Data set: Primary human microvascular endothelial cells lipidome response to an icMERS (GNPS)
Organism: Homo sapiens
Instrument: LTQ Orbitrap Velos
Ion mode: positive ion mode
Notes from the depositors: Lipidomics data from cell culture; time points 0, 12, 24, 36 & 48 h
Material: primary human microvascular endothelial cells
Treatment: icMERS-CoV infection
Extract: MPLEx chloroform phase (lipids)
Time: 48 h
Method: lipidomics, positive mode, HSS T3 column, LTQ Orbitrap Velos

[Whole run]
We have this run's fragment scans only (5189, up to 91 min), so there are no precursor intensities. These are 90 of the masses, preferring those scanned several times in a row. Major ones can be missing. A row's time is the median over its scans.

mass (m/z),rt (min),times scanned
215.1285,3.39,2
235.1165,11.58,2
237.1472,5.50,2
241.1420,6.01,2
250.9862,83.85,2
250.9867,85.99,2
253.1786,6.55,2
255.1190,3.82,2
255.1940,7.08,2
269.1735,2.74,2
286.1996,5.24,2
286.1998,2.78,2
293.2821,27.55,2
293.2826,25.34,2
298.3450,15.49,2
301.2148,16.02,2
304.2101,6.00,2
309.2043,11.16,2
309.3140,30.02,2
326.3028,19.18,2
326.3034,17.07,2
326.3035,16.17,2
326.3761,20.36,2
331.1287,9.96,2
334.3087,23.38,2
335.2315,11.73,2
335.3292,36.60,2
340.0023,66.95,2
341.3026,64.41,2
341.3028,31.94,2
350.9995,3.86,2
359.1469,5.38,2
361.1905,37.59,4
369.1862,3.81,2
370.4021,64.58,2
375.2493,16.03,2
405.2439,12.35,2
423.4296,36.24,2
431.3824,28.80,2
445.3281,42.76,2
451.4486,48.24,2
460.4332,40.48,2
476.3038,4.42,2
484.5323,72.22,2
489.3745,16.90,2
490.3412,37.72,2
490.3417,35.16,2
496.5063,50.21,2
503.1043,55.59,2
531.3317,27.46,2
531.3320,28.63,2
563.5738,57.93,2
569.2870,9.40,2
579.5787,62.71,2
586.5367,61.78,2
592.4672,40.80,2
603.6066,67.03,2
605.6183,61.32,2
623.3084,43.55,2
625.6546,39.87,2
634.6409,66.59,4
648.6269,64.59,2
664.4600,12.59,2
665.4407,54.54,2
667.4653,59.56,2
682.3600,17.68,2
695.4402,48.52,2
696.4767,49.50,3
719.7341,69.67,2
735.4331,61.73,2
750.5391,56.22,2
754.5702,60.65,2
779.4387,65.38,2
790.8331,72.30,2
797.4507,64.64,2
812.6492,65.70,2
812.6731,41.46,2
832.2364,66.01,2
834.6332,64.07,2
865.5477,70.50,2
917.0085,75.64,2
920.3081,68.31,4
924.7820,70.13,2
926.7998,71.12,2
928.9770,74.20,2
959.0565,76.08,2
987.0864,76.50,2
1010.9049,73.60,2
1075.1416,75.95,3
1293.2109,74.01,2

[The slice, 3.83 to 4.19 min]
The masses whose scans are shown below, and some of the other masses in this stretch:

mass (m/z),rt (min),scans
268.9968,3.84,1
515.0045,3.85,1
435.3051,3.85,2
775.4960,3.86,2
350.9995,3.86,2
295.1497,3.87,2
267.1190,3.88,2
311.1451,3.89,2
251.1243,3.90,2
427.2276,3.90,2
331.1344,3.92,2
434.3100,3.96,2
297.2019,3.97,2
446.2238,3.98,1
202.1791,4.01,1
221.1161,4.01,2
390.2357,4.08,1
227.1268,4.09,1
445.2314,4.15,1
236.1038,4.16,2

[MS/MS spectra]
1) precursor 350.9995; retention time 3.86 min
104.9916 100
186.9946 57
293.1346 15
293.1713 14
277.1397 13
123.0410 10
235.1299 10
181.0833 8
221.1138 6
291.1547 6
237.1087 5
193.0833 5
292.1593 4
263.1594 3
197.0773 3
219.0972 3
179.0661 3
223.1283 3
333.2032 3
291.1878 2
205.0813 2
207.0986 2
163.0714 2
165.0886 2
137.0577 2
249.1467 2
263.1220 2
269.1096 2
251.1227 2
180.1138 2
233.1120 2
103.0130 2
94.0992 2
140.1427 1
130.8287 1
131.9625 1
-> Likely salt cluster ion: C8H12O8Na5+.

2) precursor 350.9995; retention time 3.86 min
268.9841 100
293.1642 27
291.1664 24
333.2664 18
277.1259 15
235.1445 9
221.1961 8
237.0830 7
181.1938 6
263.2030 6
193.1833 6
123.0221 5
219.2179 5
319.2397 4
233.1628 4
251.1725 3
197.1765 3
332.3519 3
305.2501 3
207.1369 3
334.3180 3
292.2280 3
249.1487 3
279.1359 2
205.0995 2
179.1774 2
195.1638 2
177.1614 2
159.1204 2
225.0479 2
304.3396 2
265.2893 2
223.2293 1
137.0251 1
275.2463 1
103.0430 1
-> Likely salt cluster ion: C8H12O8Na5+. A better scan would help confirm this.

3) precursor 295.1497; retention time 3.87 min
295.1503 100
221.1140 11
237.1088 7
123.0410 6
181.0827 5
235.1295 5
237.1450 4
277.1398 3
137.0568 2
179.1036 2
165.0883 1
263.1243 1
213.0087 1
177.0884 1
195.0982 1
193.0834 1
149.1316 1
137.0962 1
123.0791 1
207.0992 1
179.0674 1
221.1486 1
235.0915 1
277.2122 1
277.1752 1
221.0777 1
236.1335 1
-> Likely formula C14H24O5 ([M+Na]+, ion C14H24NaO5+).
Annotated peaks: 295.1503 C14H24NaO5+ (precursor); 277.1398 C14H22NaO4+ loss of H2O; 263.1243 C13H20NaO4+ loss of CH4O; 237.1450 C12H22NaO3+ loss of C2H2O2; 237.1088 C11H18NaO4+ loss of C3H6O; 235.1295 C12H20NaO3+ loss of C2H4O2; 221.1140 C11H18NaO3+ loss of C3H6O2; 221.0777 C10H14NaO4+ loss of C4H10O; 207.0992 C10H16NaO3+ loss of C4H8O2; 195.0982 C9H16NaO3+ loss of C5H8O2; 193.0834 C9H14NaO3+ loss of C5H10O2; 181.0827 C8H14NaO3+ loss of C6H10O2; 179.1036 C9H16NaO2+ loss of C5H8O3; 179.0674 C8H12NaO3+ loss of C6H12O2; 177.0884 C9H14NaO2+ loss of C5H10O3; 165.0883 C8H14NaO2+ loss of C6H10O3; 149.1316 C11H17+ loss of C3H7NaO5; 137.0962 C9H13O+ loss of C5H11NaO4; 137.0568 C6H10NaO2+ loss of C8H14O3; 123.0791 C8H11O+ loss of C6H13NaO4; 123.0410 C5H8NaO2+ loss of C9H16O3

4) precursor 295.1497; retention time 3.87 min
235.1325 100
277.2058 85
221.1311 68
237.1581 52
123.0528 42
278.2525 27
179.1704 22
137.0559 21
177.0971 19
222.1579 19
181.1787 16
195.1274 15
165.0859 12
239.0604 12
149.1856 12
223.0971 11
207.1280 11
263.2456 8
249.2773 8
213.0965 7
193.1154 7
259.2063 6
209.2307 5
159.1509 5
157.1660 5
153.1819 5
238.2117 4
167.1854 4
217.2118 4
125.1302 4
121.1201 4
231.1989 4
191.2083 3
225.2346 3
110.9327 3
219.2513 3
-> Tentative composition C14H24NaO5+. A better scan would help confirm this. Some main peaks are unassigned, so the spectrum may be mixed.

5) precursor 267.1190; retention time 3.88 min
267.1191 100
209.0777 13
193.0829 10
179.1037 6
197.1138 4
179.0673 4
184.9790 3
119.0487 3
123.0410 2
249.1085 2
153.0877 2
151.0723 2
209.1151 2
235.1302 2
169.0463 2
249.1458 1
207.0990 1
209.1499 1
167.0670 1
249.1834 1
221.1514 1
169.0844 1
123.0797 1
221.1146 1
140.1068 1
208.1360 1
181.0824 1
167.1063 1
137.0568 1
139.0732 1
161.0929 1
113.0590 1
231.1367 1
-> Tentative composition C12H20NaO5+. The call may need more than this one scan.
Annotated peaks: 267.1191 C12H20NaO5+ (precursor); 249.1085 C12H18NaO4+ loss of H2O; 221.1146 C11H18NaO3+ loss of CH2O2; 209.0777 C9H14NaO4+ loss of C3H6O; 207.0990 C10H16NaO3+ loss of C2H4O2; 197.1138 C9H18NaO3+ loss of C3H2O2; 193.0829 C9H14NaO3+ loss of C3H6O2; 181.0824 C8H14NaO3+ loss of C4H6O2; 179.1037 C9H16NaO2+ loss of C3H4O3; 179.0673 C8H12NaO3+ loss of C4H8O2; 169.0844 C9H13O3+ loss of C3H7NaO2; 169.0463 C6H10NaO4+ loss of C6H10O; 167.1063 C10H15O2+ loss of C2H5NaO3; 167.0670 C7H12NaO3+ loss of C5H8O2; 153.0877 C7H14NaO2+ loss of C5H6O3; 151.0723 C7H12NaO2+ loss of C5H8O3; 139.0732 C6H12NaO2+ loss of C6H8O3; 137.0568 C6H10NaO2+ loss of C6H10O3; 123.0797 C8H11O+ loss of C4H9NaO4; 123.0410 C5H8NaO2+ loss of C7H12O3; 119.0487 C8H7O+

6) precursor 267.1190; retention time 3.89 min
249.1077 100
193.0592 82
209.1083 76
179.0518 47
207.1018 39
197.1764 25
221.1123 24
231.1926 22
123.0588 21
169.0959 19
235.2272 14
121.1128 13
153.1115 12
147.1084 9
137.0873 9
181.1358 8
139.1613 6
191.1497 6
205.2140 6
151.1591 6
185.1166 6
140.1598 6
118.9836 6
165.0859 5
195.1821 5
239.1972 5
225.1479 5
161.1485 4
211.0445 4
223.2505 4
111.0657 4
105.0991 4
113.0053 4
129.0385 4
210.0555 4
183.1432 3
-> Tentative composition C12H20NaO5+. The call may need more than this one scan.

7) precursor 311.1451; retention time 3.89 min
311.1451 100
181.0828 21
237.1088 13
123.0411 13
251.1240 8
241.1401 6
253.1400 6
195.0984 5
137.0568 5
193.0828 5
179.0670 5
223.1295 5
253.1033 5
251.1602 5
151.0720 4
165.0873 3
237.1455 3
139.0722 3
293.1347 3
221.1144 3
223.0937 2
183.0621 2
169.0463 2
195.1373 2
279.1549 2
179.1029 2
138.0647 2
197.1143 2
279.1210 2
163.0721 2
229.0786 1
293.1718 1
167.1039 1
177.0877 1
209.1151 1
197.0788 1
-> Tentative composition C14H24NaO6+. A better scan would help confirm this.
Annotated peaks: 311.1451 C14H24NaO6+ (precursor); 293.1347 C14H22NaO5+ loss of H2O; 253.1400 C12H22NaO4+ loss of C2H2O2; 253.1033 C11H18NaO5+ loss of C3H6O; 251.1240 C12H20NaO4+ loss of C2H4O2; 241.1401 C11H22NaO4+ loss of C3H2O2; 237.1455 C12H22NaO3+ loss of C2H2O3; 237.1088 C11H18NaO4+ loss of C3H6O2; 223.1295 C11H20NaO3+ loss of C3H4O3; 223.0937 C10H16NaO4+ loss of C4H8O2; 221.1144 C11H18NaO3+ loss of C3H6O3; 197.1143 C9H18NaO3+ loss of C5H6O3; 195.1373 C12H19O2+ loss of C2H5NaO4; 195.0984 C9H16NaO3+ loss of C5H8O3; 193.0828 C9H14NaO3+ loss of C5H10O3; 183.0621 C7H12NaO4+ loss of C7H12O2; 181.0828 C8H14NaO3+ loss of C6H10O3; 179.1029 C9H16NaO2+ loss of C5H8O4; 179.0670 C8H12NaO3+ loss of C6H12O3; 177.0877 C9H14NaO2+ loss of C5H10O4; 169.0463 C6H10NaO4+ loss of C8H14O2; 167.1039 C8H16NaO2+ loss of C6H8O4; 165.0873 C8H14NaO2+ loss of C6H10O4; 163.0721 C8H12NaO2+ loss of C6H12O4; 151.0720 C7H12NaO2+ loss of C7H12O4; 139.0722 C6H12NaO2+ loss of C8H12O4; 137.0568 C6H10NaO2+ loss of C8H14O4; 123.0411 C5H8NaO2+ loss of C9H16O4

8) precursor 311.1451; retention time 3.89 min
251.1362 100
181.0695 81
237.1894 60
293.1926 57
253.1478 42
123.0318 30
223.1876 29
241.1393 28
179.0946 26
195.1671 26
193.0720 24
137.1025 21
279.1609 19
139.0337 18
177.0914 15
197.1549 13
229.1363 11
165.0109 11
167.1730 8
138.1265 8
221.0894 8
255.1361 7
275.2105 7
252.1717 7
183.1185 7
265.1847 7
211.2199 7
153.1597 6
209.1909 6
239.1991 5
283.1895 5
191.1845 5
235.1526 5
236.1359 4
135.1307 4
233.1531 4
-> Tentative composition C14H24NaO6+. A better scan would help confirm this. Some main peaks are unassigned, so the spectrum may be mixed.

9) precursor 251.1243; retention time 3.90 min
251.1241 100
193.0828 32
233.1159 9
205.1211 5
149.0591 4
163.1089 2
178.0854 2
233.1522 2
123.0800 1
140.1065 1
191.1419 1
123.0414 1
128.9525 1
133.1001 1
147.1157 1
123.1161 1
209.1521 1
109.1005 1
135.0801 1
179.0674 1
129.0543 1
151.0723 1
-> Likely formula C12H20O4 ([M+Na]+, ion C12H20NaO4+).
Annotated peaks: 251.1241 C12H20NaO4+ (precursor); 193.0828 C9H14NaO3+ loss of C3H6O; 163.1089 C9H16NaO+ loss of C3H4O3; 149.0591 C9H9O2+; 123.0800 C8H11O+ loss of C4H9NaO3

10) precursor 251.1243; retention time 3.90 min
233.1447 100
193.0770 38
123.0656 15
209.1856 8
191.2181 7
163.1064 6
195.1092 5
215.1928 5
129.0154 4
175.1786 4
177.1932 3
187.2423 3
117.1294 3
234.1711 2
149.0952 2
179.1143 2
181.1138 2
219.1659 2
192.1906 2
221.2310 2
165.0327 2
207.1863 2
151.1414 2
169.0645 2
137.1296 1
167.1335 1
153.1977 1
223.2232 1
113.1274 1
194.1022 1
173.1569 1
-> Tentative composition C12H20NaO4+. A better scan would help confirm this. Some main peaks are unassigned, so the spectrum may be mixed.

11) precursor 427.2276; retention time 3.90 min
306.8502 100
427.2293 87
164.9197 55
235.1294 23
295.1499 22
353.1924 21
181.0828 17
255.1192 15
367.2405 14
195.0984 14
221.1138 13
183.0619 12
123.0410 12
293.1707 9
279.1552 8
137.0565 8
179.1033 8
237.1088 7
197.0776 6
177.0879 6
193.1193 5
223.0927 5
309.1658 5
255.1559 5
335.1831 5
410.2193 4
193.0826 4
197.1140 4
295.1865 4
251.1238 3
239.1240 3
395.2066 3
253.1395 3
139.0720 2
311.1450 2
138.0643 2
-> Likely formula C20H36O8 ([M+Na]+, ion C20H36NaO8+).

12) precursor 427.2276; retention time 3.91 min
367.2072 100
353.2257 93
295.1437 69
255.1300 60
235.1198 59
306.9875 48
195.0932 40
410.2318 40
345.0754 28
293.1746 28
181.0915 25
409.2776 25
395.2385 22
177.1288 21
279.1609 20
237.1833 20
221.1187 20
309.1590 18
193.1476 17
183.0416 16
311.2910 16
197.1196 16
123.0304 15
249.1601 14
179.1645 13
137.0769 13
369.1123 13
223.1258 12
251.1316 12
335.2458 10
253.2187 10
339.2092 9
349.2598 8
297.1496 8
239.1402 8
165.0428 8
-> The ion is C20H36NaO8+. A better scan would help confirm this. Some main peaks are unassigned, so the spectrum may be mixed.

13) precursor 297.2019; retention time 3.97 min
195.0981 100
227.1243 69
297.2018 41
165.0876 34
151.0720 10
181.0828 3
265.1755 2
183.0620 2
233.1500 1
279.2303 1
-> Ranked ion formulas (unconfirmed): C15H30NaO4+ 0.20.

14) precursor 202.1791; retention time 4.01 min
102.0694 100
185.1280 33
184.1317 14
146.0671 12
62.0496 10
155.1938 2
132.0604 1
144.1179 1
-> The ion is C11H24NO2+. Some main peaks are unassigned, so the spectrum may be mixed.

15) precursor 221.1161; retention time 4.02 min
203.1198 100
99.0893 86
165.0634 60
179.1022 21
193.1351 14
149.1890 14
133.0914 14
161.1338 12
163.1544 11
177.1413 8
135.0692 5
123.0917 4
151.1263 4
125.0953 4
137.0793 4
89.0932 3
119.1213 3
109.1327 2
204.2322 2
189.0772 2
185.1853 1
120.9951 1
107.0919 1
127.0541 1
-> The ion is C13H17O3+. A better scan would help confirm this. Some main peaks are unassigned, so the spectrum may be mixed.

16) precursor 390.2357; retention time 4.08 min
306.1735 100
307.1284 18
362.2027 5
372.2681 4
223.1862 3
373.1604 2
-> Tentative composition C21H32N3O4+. A better scan would help confirm this.

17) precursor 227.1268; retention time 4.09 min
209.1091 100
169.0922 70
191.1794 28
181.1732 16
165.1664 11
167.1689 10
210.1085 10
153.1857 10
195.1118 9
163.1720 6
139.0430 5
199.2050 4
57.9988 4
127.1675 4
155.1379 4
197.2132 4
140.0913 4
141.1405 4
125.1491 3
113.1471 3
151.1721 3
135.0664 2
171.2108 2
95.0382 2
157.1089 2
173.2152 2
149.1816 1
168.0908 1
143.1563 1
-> The ion is C12H19O4+. A better scan would help confirm this. Some main peaks are unassigned, so the spectrum may be mixed.

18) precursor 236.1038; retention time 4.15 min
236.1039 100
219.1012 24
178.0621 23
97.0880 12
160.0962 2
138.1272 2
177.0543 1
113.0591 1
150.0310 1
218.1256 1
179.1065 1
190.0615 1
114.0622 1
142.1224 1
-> Low-mass fragments fit 160.0962 C7H14NO3+, 138.1272 C9H16N+.

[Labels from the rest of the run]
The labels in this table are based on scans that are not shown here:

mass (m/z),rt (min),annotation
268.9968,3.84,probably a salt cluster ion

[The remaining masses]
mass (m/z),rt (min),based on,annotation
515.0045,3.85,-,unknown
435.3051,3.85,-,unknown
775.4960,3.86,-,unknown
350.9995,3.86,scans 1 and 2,probably a salt cluster ion
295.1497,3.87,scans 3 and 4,probably C14H24O5 [M+Na]+
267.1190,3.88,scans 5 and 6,tentatively C12H20NaO5+
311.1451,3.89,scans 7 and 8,tentatively C14H24NaO6+
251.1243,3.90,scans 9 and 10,probably C12H20O4 [M+Na]+
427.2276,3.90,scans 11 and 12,probably C20H36O8 [M+Na]+
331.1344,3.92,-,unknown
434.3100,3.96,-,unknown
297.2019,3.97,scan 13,unknown
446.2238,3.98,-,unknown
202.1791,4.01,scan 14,probably C11H24NO2+ (the spectrum may be mixed)
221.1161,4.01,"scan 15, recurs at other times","probably C13H17O3+ (the spectrum may be mixed) (perhaps background, or a peak's tail)"
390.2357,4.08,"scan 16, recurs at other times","tentatively C21H32N3O4+ (perhaps background, or a peak's tail)"
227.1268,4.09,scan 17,probably C12H19O4+ (the spectrum may be mixed)
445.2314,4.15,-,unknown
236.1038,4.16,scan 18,unknown